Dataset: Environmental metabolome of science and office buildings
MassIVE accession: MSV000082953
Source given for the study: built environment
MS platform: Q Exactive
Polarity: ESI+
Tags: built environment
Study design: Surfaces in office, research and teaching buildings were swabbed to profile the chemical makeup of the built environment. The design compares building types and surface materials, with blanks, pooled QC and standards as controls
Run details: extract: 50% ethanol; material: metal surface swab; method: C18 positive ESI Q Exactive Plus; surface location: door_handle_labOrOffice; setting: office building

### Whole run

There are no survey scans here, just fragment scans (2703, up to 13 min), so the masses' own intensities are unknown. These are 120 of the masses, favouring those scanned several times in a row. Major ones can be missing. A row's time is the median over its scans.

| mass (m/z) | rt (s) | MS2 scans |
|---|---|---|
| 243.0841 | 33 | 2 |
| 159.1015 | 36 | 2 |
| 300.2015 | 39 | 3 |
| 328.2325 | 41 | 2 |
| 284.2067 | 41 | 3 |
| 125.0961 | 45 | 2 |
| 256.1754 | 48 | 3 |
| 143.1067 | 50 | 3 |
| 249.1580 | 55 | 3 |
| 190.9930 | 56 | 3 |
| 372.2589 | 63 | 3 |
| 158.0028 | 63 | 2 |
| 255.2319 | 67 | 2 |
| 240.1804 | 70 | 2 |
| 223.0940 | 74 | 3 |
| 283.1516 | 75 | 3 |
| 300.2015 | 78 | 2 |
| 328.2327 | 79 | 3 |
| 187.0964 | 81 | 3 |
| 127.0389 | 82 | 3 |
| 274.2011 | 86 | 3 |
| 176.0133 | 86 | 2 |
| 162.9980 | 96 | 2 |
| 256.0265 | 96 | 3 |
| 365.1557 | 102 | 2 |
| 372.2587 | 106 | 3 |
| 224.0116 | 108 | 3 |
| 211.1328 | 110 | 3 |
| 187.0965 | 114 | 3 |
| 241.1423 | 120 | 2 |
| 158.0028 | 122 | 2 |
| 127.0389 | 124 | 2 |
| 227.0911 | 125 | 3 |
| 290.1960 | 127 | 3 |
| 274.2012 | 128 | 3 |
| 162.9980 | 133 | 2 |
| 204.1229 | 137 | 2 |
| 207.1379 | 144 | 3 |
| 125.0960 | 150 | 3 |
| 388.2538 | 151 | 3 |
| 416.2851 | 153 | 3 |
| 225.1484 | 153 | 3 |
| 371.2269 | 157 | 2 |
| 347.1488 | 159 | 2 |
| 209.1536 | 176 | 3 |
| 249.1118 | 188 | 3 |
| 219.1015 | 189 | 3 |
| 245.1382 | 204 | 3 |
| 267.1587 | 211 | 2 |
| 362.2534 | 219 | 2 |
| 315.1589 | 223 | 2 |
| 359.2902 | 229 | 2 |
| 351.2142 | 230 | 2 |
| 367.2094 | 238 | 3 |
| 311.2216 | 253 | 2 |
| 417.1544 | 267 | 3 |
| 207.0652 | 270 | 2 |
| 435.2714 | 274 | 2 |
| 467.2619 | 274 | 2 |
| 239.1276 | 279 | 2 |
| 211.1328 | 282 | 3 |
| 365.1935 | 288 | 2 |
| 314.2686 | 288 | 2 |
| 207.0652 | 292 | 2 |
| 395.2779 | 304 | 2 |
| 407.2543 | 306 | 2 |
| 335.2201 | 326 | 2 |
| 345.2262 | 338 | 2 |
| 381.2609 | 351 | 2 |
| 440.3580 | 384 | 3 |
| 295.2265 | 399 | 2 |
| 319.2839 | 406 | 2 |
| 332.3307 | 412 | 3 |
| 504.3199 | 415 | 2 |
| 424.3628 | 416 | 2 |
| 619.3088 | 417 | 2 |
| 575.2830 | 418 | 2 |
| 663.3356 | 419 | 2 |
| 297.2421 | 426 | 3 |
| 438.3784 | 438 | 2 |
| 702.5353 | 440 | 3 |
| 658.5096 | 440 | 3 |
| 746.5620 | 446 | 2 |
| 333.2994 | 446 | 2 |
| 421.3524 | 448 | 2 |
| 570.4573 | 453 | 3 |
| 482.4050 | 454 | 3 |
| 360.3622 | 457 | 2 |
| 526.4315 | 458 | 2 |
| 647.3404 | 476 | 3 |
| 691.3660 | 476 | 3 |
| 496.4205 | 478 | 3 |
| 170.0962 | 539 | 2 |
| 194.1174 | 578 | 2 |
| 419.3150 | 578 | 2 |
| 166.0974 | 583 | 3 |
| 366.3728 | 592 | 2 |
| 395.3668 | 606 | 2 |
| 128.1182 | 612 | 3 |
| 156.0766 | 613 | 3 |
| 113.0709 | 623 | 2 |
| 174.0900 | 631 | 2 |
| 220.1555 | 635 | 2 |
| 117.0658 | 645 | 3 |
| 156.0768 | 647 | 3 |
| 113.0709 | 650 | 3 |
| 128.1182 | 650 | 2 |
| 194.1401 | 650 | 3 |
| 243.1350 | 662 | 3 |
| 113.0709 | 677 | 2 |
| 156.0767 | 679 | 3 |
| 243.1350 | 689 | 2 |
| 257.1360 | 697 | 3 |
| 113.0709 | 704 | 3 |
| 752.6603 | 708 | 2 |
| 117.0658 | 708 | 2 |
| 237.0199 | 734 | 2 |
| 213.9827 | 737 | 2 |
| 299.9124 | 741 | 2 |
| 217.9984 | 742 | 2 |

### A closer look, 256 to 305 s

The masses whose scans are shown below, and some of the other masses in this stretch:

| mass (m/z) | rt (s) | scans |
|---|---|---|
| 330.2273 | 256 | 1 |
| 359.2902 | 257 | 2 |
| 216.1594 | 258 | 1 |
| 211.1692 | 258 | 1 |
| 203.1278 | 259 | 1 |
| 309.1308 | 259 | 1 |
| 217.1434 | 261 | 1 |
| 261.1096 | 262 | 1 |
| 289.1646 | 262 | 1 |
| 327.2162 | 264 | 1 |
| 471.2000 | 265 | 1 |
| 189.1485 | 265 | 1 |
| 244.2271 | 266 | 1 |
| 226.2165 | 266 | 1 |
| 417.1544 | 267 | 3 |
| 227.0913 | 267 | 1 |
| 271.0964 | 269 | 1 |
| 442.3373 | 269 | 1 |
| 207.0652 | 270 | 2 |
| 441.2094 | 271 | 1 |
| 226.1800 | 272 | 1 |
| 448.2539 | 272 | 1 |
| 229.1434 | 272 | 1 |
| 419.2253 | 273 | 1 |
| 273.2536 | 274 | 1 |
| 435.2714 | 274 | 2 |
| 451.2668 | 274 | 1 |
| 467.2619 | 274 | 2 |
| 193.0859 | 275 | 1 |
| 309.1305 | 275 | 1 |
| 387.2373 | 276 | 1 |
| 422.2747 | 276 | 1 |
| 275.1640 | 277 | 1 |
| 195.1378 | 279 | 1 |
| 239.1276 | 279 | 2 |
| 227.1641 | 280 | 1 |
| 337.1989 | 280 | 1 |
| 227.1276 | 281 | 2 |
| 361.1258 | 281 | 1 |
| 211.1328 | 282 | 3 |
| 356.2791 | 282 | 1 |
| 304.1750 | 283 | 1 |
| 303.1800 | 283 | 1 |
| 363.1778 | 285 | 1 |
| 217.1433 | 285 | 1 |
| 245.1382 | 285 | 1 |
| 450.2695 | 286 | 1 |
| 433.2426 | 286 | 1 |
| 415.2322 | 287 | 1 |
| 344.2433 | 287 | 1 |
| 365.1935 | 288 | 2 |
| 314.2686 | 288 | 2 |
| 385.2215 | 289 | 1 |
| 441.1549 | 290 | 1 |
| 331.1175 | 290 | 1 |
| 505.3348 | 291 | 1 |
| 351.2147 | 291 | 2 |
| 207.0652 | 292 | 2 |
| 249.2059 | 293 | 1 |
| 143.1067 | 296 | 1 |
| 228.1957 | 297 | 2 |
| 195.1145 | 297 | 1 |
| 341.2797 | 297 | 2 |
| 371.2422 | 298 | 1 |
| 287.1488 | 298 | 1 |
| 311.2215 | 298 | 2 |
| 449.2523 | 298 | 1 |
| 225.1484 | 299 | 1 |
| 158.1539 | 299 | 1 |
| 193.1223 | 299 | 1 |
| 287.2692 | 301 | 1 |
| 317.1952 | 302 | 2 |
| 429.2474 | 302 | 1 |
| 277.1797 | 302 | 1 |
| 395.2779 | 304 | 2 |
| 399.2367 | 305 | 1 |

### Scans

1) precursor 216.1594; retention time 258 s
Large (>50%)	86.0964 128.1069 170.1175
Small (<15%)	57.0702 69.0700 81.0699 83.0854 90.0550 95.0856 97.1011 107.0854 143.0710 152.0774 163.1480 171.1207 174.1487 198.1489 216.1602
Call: Best structure, with high confidence: Ethyl 3-(N-butylacetamido)propionate, CCCCN(CCC(=O)OCC)C(C)=O (C11H21NO3, [M+H]+). Class: Carboxylic acids and derivatives.
Peaks: 216.1602: precursor; 198.1489: C11H20NO2+ loss of H2O; 174.1487: C9H20NO2+ loss of C2H2O; 170.1175: C9H16NO2+ loss of C2H6O; 143.0710: C7H11O3+ loss of C4H11N; 128.1069: C7H14NO+ loss of C4H8O2; 107.0854: C8H11+; 97.1011: C7H13+; 95.0856: C7H11+; 90.0550: C3H8NO2+; 86.0964: C5H12N+; 83.0854: C6H11+; 81.0699: C6H9+; 69.0700: C5H9+; 57.0702: C4H9+
Candidates for C11H21NO3 [M+H]+, with the chance of each: Ethyl 3-(N-butylacetamido)propionate, CCCCN(CCC(=O)OCC)C(C)=O: 90%; something else: 10%

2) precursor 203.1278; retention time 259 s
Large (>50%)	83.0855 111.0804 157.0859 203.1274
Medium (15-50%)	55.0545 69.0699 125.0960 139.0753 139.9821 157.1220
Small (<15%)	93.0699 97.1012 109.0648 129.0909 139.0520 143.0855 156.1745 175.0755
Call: Likely formula C10H18O4 ([M+H]+, ion C10H19O4+).
Peaks: 203.1274: precursor; 157.1220: C9H17O2+ loss of CH2O2; 157.0859: C8H13O3+ loss of C2H6O; 139.0753: C8H11O2+; 129.0909: C7H13O2+ loss of C3H6O2; 125.0960: C8H13O+ loss of C2H6O3; 111.0804: C7H11O+ loss of C3H8O3; 109.0648: C7H9O+; 97.1012: C7H13+; 93.0699: C7H9+; 83.0855: C6H11+; 69.0699: C5H9+; 55.0545: C4H7+
Candidates for C10H18O4 [M+H]+, with the chance of each: 8-ethoxy-8-oxooctanoic acid, CCOC(=O)CCCCCCC(=O)O: 41%; Sebacic acid, O=C(O)CCCCCCCCC(=O)O: 5%; something else: 54%

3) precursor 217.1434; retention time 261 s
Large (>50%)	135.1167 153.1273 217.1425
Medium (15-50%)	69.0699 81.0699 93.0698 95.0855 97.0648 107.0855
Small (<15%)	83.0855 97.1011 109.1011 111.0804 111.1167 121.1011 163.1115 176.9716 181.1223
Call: Composition C11H21O4+; not identified further.
Peaks: 217.1425: precursor; 181.1223: C11H17O2+ loss of 2 H2O; 163.1115: C11H15O+ loss of 3 H2O; 153.1273: C10H17O+ loss of CH2O2 + H2O; 135.1167: C10H15+; 121.1011: C9H13+; 111.1167: C8H15+; 111.0804: C7H11O+; 109.1011: C8H13+; 107.0855: C8H11+; 97.1011: C7H13+; 97.0648: C6H9O+; 95.0855: C7H11+; 93.0698: C7H9+; 83.0855: C6H11+; 81.0699: C6H9+; 69.0699: C5H9+

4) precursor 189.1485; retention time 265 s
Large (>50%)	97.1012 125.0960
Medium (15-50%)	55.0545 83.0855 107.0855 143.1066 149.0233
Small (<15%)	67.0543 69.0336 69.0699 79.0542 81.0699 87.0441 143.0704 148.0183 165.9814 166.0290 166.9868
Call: Likely formula C10H20O3 ([M+H]+, ion C10H21O3+). Class: Fatty Acyls.
Peaks: 143.1066: C8H15O2+ loss of C2H6O; 125.0960: C8H13O+; 107.0855: C8H11+; 97.1012: C7H13+ loss of C3H8O3; 87.0441: C4H7O2+; 83.0855: C6H11+; 81.0699: C6H9+; 79.0542: C6H7+; 69.0699: C5H9+; 69.0336: C4H5O+; 67.0543: C5H7+; 55.0545: C4H7+

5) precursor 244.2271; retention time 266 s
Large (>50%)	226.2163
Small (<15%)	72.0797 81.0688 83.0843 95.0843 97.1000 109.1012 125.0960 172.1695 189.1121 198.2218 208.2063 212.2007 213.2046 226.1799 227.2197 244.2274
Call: Likely formula C14H29NO2 ([M+H]+, ion C14H30NO2+).
Peaks: 244.2274: precursor; 226.2163: C14H28NO+ loss of H2O; 212.2007: C13H26NO+ loss of CH4O; 172.1695: C10H22NO+ loss of C4H8O; 125.0960: C8H13O+

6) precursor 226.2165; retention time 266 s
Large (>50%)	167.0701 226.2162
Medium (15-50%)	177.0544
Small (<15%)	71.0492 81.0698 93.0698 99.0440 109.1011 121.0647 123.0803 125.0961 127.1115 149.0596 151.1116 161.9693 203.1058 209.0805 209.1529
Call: Composition C14H28NO+; not identified further. Another ion of the same compound would help confirm this. Much of the strong signal is not assigned to this ion.

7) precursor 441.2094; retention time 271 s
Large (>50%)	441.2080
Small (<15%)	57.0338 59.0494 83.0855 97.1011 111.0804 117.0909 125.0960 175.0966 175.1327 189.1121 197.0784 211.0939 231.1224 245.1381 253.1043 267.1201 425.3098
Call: Likely formula C20H34O9 ([M+Na]+, ion C20H34NaO9+).
Peaks: 441.2080: precursor; 267.1201: C12H20NaO5+; 253.1043: C11H18NaO5+; 245.1381: C12H21O5+; 231.1224: C11H19O5+; 211.0939: C9H16NaO4+; 197.0784: C8H14NaO4+; 189.1121: C9H17O4+; 175.1327: C9H19O3+; 175.0966: C8H15O4+; 125.0960: C8H13O+; 117.0909: C6H13O2+; 111.0804: C7H11O+; 97.1011: C7H13+; 83.0855: C6H11+; 59.0494: C3H7O+; 57.0338: C3H5O+

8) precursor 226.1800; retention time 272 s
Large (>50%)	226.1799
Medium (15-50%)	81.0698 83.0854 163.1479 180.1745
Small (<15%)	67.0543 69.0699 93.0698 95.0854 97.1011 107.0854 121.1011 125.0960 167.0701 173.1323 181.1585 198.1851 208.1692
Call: Composition C13H24NO2+; not identified further.
Peaks: 226.1799: precursor; 208.1692: C13H22NO+ loss of H2O; 198.1851: C12H24NO+ loss of CO; 181.1585: C12H21O+ loss of CH3NO; 180.1745: C12H22N+ loss of CH2O2; 173.1323: C13H17+ loss of 2 H2O + NH3; 163.1479: C12H19+ loss of CH5NO2; 125.0960: C8H13O+; 121.1011: C9H13+; 107.0854: C8H11+; 97.1011: C7H13+; 95.0854: C7H11+; 93.0698: C7H9+; 83.0854: C6H11+; 81.0698: C6H9+; 69.0699: C5H9+; 67.0543: C5H7+

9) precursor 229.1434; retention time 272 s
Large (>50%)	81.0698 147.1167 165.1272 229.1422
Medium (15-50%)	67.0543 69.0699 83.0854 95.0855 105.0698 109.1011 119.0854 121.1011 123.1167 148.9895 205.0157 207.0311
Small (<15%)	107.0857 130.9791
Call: C12H20O4, [M+H]+: FA 12:2;O2 or an isomer (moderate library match).
Peaks: 229.1422: precursor; 165.1272: C11H17O+ loss of CH2O2 + H2O; 147.1167: C11H15+; 123.1167: C9H15+; 121.1011: C9H13+; 119.0854: C9H11+; 109.1011: C8H13+; 107.0857: C8H11+; 105.0698: C8H9+; 95.0855: C7H11+; 83.0854: C6H11+; 81.0698: C6H9+; 69.0699: C5H9+; 67.0543: C5H7+

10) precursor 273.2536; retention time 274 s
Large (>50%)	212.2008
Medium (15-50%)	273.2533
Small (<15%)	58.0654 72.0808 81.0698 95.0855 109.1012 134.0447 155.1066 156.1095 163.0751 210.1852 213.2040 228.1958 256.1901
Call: Composition C15H33N2O2+; not identified further.
Peaks: 273.2533: precursor; 228.1958: C13H26NO2+ loss of C2H7N; 212.2008: C13H26NO+ loss of C2H7NO; 95.0855: C7H11+

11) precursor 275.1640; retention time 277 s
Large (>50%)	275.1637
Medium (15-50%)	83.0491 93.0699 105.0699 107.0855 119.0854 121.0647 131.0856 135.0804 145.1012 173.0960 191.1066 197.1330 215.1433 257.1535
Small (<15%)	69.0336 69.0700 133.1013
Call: Composition C17H23O3+; not identified further.
Peaks: 275.1637: precursor; 257.1535: C17H21O2+ loss of H2O; 215.1433: C15H19O+ loss of C2H4O2; 197.1330: C15H17+ loss of C2H6O3; 191.1066: C12H15O2+ loss of C5H8O; 173.0960: C12H13O+; 145.1012: C11H13+; 135.0804: C9H11O+; 133.1013: C10H13+; 131.0856: C10H11+; 121.0647: C8H9O+; 119.0854: C9H11+; 107.0855: C8H11+; 105.0699: C8H9+; 93.0699: C7H9+; 83.0491: C5H7O+; 69.0700: C5H9+; 69.0336: C4H5O+

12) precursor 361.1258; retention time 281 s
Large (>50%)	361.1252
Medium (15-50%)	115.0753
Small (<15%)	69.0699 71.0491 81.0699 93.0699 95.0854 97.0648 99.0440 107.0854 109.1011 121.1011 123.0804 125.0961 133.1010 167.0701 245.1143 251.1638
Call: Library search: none. Candidate ion formulas, none certain: C17H22NaO7+, score 0.27; C14H26KO8+, score 0.10. By mass alone: 133.1010 C10H13+, 125.0961 C8H13O+, 123.0804 C8H11O+, 121.1011 C9H13+, 115.0753 C6H11O2+, 109.1011 C8H13+, 107.0854 C8H11+, 99.0440 C5H7O2+, 97.0648 C6H9O+, 95.0854 C7H11+, 93.0699 C7H9+, 81.0699 C6H9+, 71.0491 C4H7O+, 69.0699 C5H9+.

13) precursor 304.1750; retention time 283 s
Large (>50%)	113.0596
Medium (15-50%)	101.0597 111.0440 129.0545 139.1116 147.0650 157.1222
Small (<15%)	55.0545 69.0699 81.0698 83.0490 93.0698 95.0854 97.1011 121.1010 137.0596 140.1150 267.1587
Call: Likely formula C14H22O6 ([M+NH4]+, ion C14H26NO6+).
Peaks: 157.1222: C9H17O2+; 147.0650: C6H11O4+; 139.1116: C9H15O+; 137.0596: C8H9O2+; 129.0545: C6H9O3+; 121.1010: C9H13+; 113.0596: C6H9O2+; 111.0440: C6H7O2+; 101.0597: C5H9O2+; 97.1011: C7H13+; 93.0698: C7H9+; 83.0490: C5H7O+; 81.0698: C6H9+; 69.0699: C5H9+; 55.0545: C4H7+

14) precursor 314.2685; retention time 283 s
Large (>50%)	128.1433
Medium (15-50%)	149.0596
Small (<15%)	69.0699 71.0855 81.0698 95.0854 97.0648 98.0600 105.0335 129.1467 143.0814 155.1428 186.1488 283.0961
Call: Composition C18H36NO3+; not identified further.
Peaks: 186.1488: C10H20NO2+; 155.1428: C10H19O+; 128.1433: C8H18N+; 69.0699: C5H9+

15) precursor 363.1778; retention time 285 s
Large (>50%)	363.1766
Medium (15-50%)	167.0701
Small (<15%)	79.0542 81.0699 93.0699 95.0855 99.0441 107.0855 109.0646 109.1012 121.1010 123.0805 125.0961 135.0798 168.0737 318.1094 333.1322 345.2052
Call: Ion formula probably C18H28NaO6+. Another ion of the same compound would help confirm this.
Peaks: 363.1766: precursor; 167.0701: C9H11O3+; 135.0798: C9H11O+; 125.0961: C8H13O+; 123.0805: C8H11O+; 121.1010: C9H13+; 109.1012: C8H13+; 109.0646: C7H9O+; 107.0855: C8H11+; 99.0441: C5H7O2+; 95.0855: C7H11+; 93.0699: C7H9+; 81.0699: C6H9+; 79.0542: C6H7+

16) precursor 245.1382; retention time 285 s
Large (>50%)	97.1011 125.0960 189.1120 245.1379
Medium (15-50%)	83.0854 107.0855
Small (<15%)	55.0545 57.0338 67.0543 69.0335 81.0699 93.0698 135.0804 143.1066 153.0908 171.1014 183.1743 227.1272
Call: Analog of Diethyl 2-methyl-3-oxosuccinate (CCOC(=O)C(=O)C(C)C(=O)OCC); mass difference +42.0470, +C3H6. So [M+H]+ of C12H20O5. The formula is firmer than the structure.
Peaks: 245.1379: precursor; 189.1120: C9H17O4+ loss of C3H4O; 171.1014: C9H15O3+ loss of C3H6O2; 153.0908: C9H13O2+ loss of C3H8O3; 135.0804: C9H11O+; 125.0960: C8H13O+; 107.0855: C8H11+; 97.1011: C7H13+; 93.0698: C7H9+; 83.0854: C6H11+; 81.0699: C6H9+; 69.0335: C4H5O+; 67.0543: C5H7+; 57.0338: C3H5O+; 55.0545: C4H7+

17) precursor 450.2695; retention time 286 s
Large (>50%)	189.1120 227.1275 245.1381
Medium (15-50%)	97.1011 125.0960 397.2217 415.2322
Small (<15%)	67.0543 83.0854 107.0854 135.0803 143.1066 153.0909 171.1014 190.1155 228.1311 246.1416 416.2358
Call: Ion formula probably C21H40NO9+.
Peaks: 415.2322: C21H35O8+ loss of H2O + NH3; 397.2217: C21H33O7+ loss of 2 H2O + NH3; 245.1381: C12H21O5+; 227.1275: C12H19O4+; 189.1120: C9H17O4+; 171.1014: C9H15O3+; 125.0960: C8H13O+; 107.0854: C8H11+; 97.1011: C7H13+; 83.0854: C6H11+

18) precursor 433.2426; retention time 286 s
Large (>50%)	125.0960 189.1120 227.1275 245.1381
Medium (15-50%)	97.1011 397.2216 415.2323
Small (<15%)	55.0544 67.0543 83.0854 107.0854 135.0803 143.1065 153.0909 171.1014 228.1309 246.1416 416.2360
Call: Ion formula probably C21H37O9+.
Peaks: 415.2323: C21H35O8+ loss of H2O; 397.2216: C21H33O7+ loss of 2 H2O; 245.1381: C12H21O5+; 227.1275: C12H19O4+; 189.1120: C9H17O4+; 171.1014: C9H15O3+; 153.0909: C9H13O2+; 143.1065: C8H15O2+; 135.0803: C9H11O+; 125.0960: C8H13O+; 107.0854: C8H11+; 97.1011: C7H13+; 83.0854: C6H11+; 67.0543: C5H7+; 55.0544: C4H7+

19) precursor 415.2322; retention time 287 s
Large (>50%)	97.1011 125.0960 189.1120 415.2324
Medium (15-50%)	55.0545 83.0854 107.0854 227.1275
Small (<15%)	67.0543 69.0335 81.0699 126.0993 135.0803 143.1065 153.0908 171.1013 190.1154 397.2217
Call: Composition C21H35O8+; not identified further.
Peaks: 415.2324: precursor; 397.2217: C21H33O7+ loss of H2O; 227.1275: C12H19O4+; 189.1120: C9H17O4+; 171.1013: C9H15O3+; 153.0908: C9H13O2+; 143.1065: C8H15O2+; 135.0803: C9H11O+; 125.0960: C8H13O+; 107.0854: C8H11+; 97.1011: C7H13+; 83.0854: C6H11+; 81.0699: C6H9+; 69.0335: C4H5O+; 67.0543: C5H7+; 55.0545: C4H7+

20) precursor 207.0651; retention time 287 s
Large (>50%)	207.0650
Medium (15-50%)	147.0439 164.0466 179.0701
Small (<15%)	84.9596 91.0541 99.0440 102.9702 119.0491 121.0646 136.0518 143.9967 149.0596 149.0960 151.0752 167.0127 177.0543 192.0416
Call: Composition C11H11O4+; not identified further.
Peaks: 207.0650: precursor; 192.0416: C10H8O4+•; 179.0701: C10H11O3+ loss of CO; 177.0543: C10H9O3+ loss of CH2O; 164.0466: C9H8O3+•; 151.0752: C9H11O2+ loss of C2O2; 149.0596: C9H9O2+ loss of C2H2O2; 147.0439: C9H7O2+ loss of C2H4O2; 136.0518: C8H8O2+•; 121.0646: C8H9O+ loss of C3H2O3; 119.0491: C8H7O+ loss of C3H4O3; 99.0440: C5H7O2+; 91.0541: C7H7+

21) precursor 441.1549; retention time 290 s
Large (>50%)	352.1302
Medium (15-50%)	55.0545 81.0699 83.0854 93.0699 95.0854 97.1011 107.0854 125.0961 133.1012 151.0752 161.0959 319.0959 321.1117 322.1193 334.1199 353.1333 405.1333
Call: Ion formula probably C24H25O8+.
Peaks: 405.1333: C24H21O6+ loss of 2 H2O; 352.1302: C21H20O5+•; 334.1199: C21H18O4+•; 322.1193: C20H18O4+•; 321.1117: C20H17O4+; 319.0959: C20H15O4+; 161.0959: C11H13O+; 151.0752: C9H11O2+; 133.1012: C10H13+; 125.0961: C8H13O+; 107.0854: C8H11+; 97.1011: C7H13+; 95.0854: C7H11+; 93.0699: C7H9+; 83.0854: C6H11+; 81.0699: C6H9+; 55.0545: C4H7+

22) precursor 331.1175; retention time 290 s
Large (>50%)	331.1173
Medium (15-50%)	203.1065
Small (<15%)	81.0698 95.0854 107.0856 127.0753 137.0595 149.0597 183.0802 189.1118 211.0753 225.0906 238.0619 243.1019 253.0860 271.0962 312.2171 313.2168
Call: Ion formula probably C18H19O6+.
Peaks: 331.1173: precursor; 271.0962: C16H15O4+ loss of C2H4O2; 253.0860: C16H13O3+ loss of C2H6O3; 243.1019: C15H15O3+ loss of C3H4O3; 238.0619: C15H10O3+•; 225.0906: C15H13O2+; 211.0753: C14H11O2+; 203.1065: C13H15O2+; 183.0802: C13H11O+; 149.0597: C9H9O2+; 137.0595: C8H9O2+; 127.0753: C7H11O2+; 107.0856: C8H11+; 95.0854: C7H11+; 81.0698: C6H9+

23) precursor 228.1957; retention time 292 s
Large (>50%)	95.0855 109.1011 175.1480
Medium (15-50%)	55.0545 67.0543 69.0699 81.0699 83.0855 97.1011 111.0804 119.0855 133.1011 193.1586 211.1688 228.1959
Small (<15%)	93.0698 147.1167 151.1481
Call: Composition C13H26NO2+; not identified further. Class: Fatty Acyls.
Peaks: 228.1959: precursor; 211.1688: C13H23O2+ loss of NH3; 193.1586: C13H21O+ loss of H2O + NH3; 175.1480: C13H19+ loss of 2 H2O + NH3; 151.1481: C11H19+ loss of C2H7NO2; 147.1167: C11H15+; 133.1011: C10H13+; 119.0855: C9H11+; 111.0804: C7H11O+; 109.1011: C8H13+; 97.1011: C7H13+; 95.0855: C7H11+; 93.0698: C7H9+; 83.0855: C6H11+; 81.0699: C6H9+; 69.0699: C5H9+; 67.0543: C5H7+; 55.0545: C4H7+

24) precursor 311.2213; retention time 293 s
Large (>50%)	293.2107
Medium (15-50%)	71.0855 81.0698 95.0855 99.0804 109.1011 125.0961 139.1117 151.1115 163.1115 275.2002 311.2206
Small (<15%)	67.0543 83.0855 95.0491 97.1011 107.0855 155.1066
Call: Composition C18H31O4+; not identified further.
Peaks: 311.2206: precursor; 293.2107: C18H29O3+ loss of H2O; 275.2002: C18H27O2+ loss of 2 H2O; 163.1115: C11H15O+; 155.1066: C9H15O2+; 151.1115: C10H15O+; 139.1117: C9H15O+; 125.0961: C8H13O+; 109.1011: C8H13+; 107.0855: C8H11+; 99.0804: C6H11O+; 97.1011: C7H13+; 95.0855: C7H11+; 95.0491: C6H7O+; 83.0855: C6H11+; 81.0698: C6H9+; 71.0855: C5H11+; 67.0543: C5H7+

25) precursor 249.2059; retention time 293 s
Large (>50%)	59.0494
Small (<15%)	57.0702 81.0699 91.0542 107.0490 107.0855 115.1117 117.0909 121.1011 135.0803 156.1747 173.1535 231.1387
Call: Likely formula C13H28O4 ([M+H]+, ion C13H29O4+).
Peaks: 115.1117: C7H15O+; 91.0542: C7H7+; 59.0494: C3H7O+; 57.0702: C4H9+

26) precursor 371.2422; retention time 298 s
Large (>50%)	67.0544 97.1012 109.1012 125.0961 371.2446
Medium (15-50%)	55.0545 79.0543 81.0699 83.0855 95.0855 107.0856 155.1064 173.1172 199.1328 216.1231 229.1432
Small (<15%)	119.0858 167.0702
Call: Likely formula C20H34O6 ([M+H]+, ion C20H35O6+).
Peaks: 371.2446: precursor; 229.1432: C12H21O4+; 199.1328: C11H19O3+; 173.1172: C9H17O3+; 167.0702: C9H11O3+; 155.1064: C9H15O2+; 125.0961: C8H13O+; 119.0858: C9H11+; 109.1012: C8H13+; 107.0856: C8H11+; 97.1012: C7H13+; 95.0855: C7H11+; 83.0855: C6H11+; 81.0699: C6H9+; 79.0543: C6H7+; 67.0544: C5H7+; 55.0545: C4H7+

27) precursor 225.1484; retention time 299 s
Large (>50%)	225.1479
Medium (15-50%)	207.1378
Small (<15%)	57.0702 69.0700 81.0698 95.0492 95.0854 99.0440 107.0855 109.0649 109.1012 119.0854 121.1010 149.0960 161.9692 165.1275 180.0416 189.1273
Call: Composition C13H21O3+; not identified further.
Peaks: 225.1479: precursor; 207.1378: C13H19O2+ loss of H2O; 189.1273: C13H17O+ loss of 2 H2O; 165.1275: C11H17O+ loss of C2H4O2; 149.0960: C10H13O+ loss of C3H8O2; 121.1010: C9H13+; 119.0854: C9H11+; 109.1012: C8H13+; 109.0649: C7H9O+; 107.0855: C8H11+; 99.0440: C5H7O2+; 95.0854: C7H11+; 95.0492: C6H7O+; 81.0698: C6H9+; 69.0700: C5H9+; 57.0702: C4H9+

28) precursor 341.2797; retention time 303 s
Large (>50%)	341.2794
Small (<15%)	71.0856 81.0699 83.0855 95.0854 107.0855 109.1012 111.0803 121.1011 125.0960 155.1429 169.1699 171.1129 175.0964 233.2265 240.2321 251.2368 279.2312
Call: Ion formula probably C19H37N2O3+.
Peaks: 341.2794: precursor; 279.2312: C18H31O2+ loss of CH6N2O; 251.2368: C17H31O+ loss of C2H6N2O2; 240.2321: C15H30NO+; 233.2265: C17H29+; 171.1129: C8H15N2O2+; 169.1699: C10H21N2+; 155.1429: C10H19O+; 125.0960: C8H13O+; 121.1011: C9H13+; 111.0803: C7H11O+; 109.1012: C8H13+; 107.0855: C8H11+; 95.0854: C7H11+; 83.0855: C6H11+; 81.0699: C6H9+; 71.0856: C5H11+

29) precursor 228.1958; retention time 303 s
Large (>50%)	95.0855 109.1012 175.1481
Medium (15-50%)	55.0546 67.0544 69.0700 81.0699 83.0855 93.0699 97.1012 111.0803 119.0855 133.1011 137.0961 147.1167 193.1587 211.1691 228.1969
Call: Composition C13H26NO2+; not identified further. Class: Fatty Acyls.
Peaks: 228.1969: precursor; 211.1691: C13H23O2+ loss of NH3; 193.1587: C13H21O+ loss of H2O + NH3; 175.1481: C13H19+ loss of 2 H2O + NH3; 147.1167: C11H15+; 133.1011: C10H13+; 119.0855: C9H11+; 111.0803: C7H11O+; 109.1012: C8H13+; 97.1012: C7H13+; 95.0855: C7H11+; 93.0699: C7H9+; 83.0855: C6H11+; 81.0699: C6H9+; 69.0700: C5H9+; 67.0544: C5H7+; 55.0546: C4H7+

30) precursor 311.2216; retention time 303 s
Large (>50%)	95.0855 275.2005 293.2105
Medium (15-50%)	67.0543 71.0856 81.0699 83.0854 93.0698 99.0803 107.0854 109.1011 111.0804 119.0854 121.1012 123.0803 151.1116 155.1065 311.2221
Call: Composition C18H31O4+; not identified further.
Peaks: 311.2221: precursor; 293.2105: C18H29O3+ loss of H2O; 275.2005: C18H27O2+ loss of 2 H2O; 155.1065: C9H15O2+; 151.1116: C10H15O+; 123.0803: C8H11O+; 121.1012: C9H13+; 119.0854: C9H11+; 111.0804: C7H11O+; 109.1011: C8H13+; 107.0854: C8H11+; 99.0803: C6H11O+; 95.0855: C7H11+; 93.0698: C7H9+; 83.0854: C6H11+; 81.0699: C6H9+; 71.0856: C5H11+; 67.0543: C5H7+

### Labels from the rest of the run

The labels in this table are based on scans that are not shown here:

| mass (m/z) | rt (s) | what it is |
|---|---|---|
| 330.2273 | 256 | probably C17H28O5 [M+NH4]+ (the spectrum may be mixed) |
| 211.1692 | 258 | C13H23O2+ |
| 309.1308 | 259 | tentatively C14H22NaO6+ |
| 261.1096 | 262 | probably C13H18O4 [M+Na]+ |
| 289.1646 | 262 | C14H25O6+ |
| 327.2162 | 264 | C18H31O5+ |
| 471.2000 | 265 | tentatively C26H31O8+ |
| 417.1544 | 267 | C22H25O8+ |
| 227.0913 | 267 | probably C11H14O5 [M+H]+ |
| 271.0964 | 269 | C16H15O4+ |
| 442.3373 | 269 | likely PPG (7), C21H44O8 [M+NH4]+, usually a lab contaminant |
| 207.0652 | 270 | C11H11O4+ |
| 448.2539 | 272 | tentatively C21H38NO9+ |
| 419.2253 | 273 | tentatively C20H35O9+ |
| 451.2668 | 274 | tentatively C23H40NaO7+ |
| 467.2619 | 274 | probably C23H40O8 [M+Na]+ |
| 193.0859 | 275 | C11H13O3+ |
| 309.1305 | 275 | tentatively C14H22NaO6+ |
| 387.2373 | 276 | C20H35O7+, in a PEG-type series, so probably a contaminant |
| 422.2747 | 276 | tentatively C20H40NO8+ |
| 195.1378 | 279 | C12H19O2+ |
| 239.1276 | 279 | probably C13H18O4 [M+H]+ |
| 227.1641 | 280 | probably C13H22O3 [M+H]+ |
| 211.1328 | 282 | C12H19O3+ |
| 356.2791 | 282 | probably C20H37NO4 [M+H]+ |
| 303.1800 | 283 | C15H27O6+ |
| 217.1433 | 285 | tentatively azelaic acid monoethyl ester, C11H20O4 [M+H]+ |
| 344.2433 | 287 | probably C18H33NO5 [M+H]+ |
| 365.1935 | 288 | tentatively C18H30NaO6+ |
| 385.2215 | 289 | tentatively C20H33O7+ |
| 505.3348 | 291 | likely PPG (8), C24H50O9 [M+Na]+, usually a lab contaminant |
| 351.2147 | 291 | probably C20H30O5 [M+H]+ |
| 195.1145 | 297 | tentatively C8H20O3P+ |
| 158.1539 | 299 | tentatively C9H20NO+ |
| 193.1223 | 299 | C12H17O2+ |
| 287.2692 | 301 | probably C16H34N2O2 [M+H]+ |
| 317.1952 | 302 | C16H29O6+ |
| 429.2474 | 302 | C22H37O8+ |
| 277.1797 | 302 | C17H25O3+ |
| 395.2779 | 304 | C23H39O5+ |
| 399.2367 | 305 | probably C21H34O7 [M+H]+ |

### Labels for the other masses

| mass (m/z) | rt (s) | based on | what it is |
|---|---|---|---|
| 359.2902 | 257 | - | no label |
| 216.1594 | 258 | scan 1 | Ethyl 3-(N-butylacetamido)propionate, C11H21NO3 [M+H]+ |
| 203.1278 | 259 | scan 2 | probably C10H18O4 [M+H]+ |
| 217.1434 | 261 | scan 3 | C11H21O4+ |
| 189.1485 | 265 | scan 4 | probably C10H20O3 [M+H]+ |
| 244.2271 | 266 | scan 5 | probably C14H29NO2 [M+H]+ |
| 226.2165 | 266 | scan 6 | probably C14H28NO+ (the spectrum may be mixed) |
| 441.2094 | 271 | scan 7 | probably C20H34O9 [M+Na]+ |
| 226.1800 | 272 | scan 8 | C13H24NO2+ |
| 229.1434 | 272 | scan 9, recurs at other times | tentatively FA 12:2;O2 or an isomer, C12H20O4 [M+H]+ (perhaps background, or a peak's tail) |
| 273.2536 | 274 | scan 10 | C15H33N2O2+ |
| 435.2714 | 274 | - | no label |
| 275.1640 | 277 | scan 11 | C17H23O3+ |
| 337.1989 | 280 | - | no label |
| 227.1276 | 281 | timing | probably [M+H-H2O]+ of the molecule that gives 245.1382 (C12H20O5) |
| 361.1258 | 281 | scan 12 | no label |
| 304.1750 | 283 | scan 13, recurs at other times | probably C14H22O6 [M+NH4]+ (perhaps background, or a peak's tail) |
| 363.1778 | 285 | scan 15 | tentatively C18H28NaO6+ |
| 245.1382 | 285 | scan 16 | probably C12H20O5 [M+H]+ |
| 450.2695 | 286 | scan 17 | tentatively C21H40NO9+ |
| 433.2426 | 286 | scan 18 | tentatively C21H37O9+ |
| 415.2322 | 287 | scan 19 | C21H35O8+ |
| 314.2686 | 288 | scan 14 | C18H36NO3+ |
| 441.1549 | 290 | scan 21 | tentatively C24H25O8+ |
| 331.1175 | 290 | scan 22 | tentatively C18H19O6+ |
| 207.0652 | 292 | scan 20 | C11H11O4+ |
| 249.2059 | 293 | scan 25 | probably C13H28O4 [M+H]+ |
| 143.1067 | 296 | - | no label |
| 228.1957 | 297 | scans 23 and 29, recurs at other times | C13H26NO2+ (perhaps background, or a peak's tail) |
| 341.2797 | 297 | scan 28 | tentatively C19H37N2O3+ |
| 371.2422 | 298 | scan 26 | probably C20H34O6 [M+H]+ |
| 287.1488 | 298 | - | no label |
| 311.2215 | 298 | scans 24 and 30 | C18H31O4+ |
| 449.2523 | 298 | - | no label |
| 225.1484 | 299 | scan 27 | C13H21O3+ |

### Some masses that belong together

- At 285 s, 2 masses probably come from one molecule, C12H20O5: 245.1382 [M+H]+ and 227.1276 [M+H-H2O]+.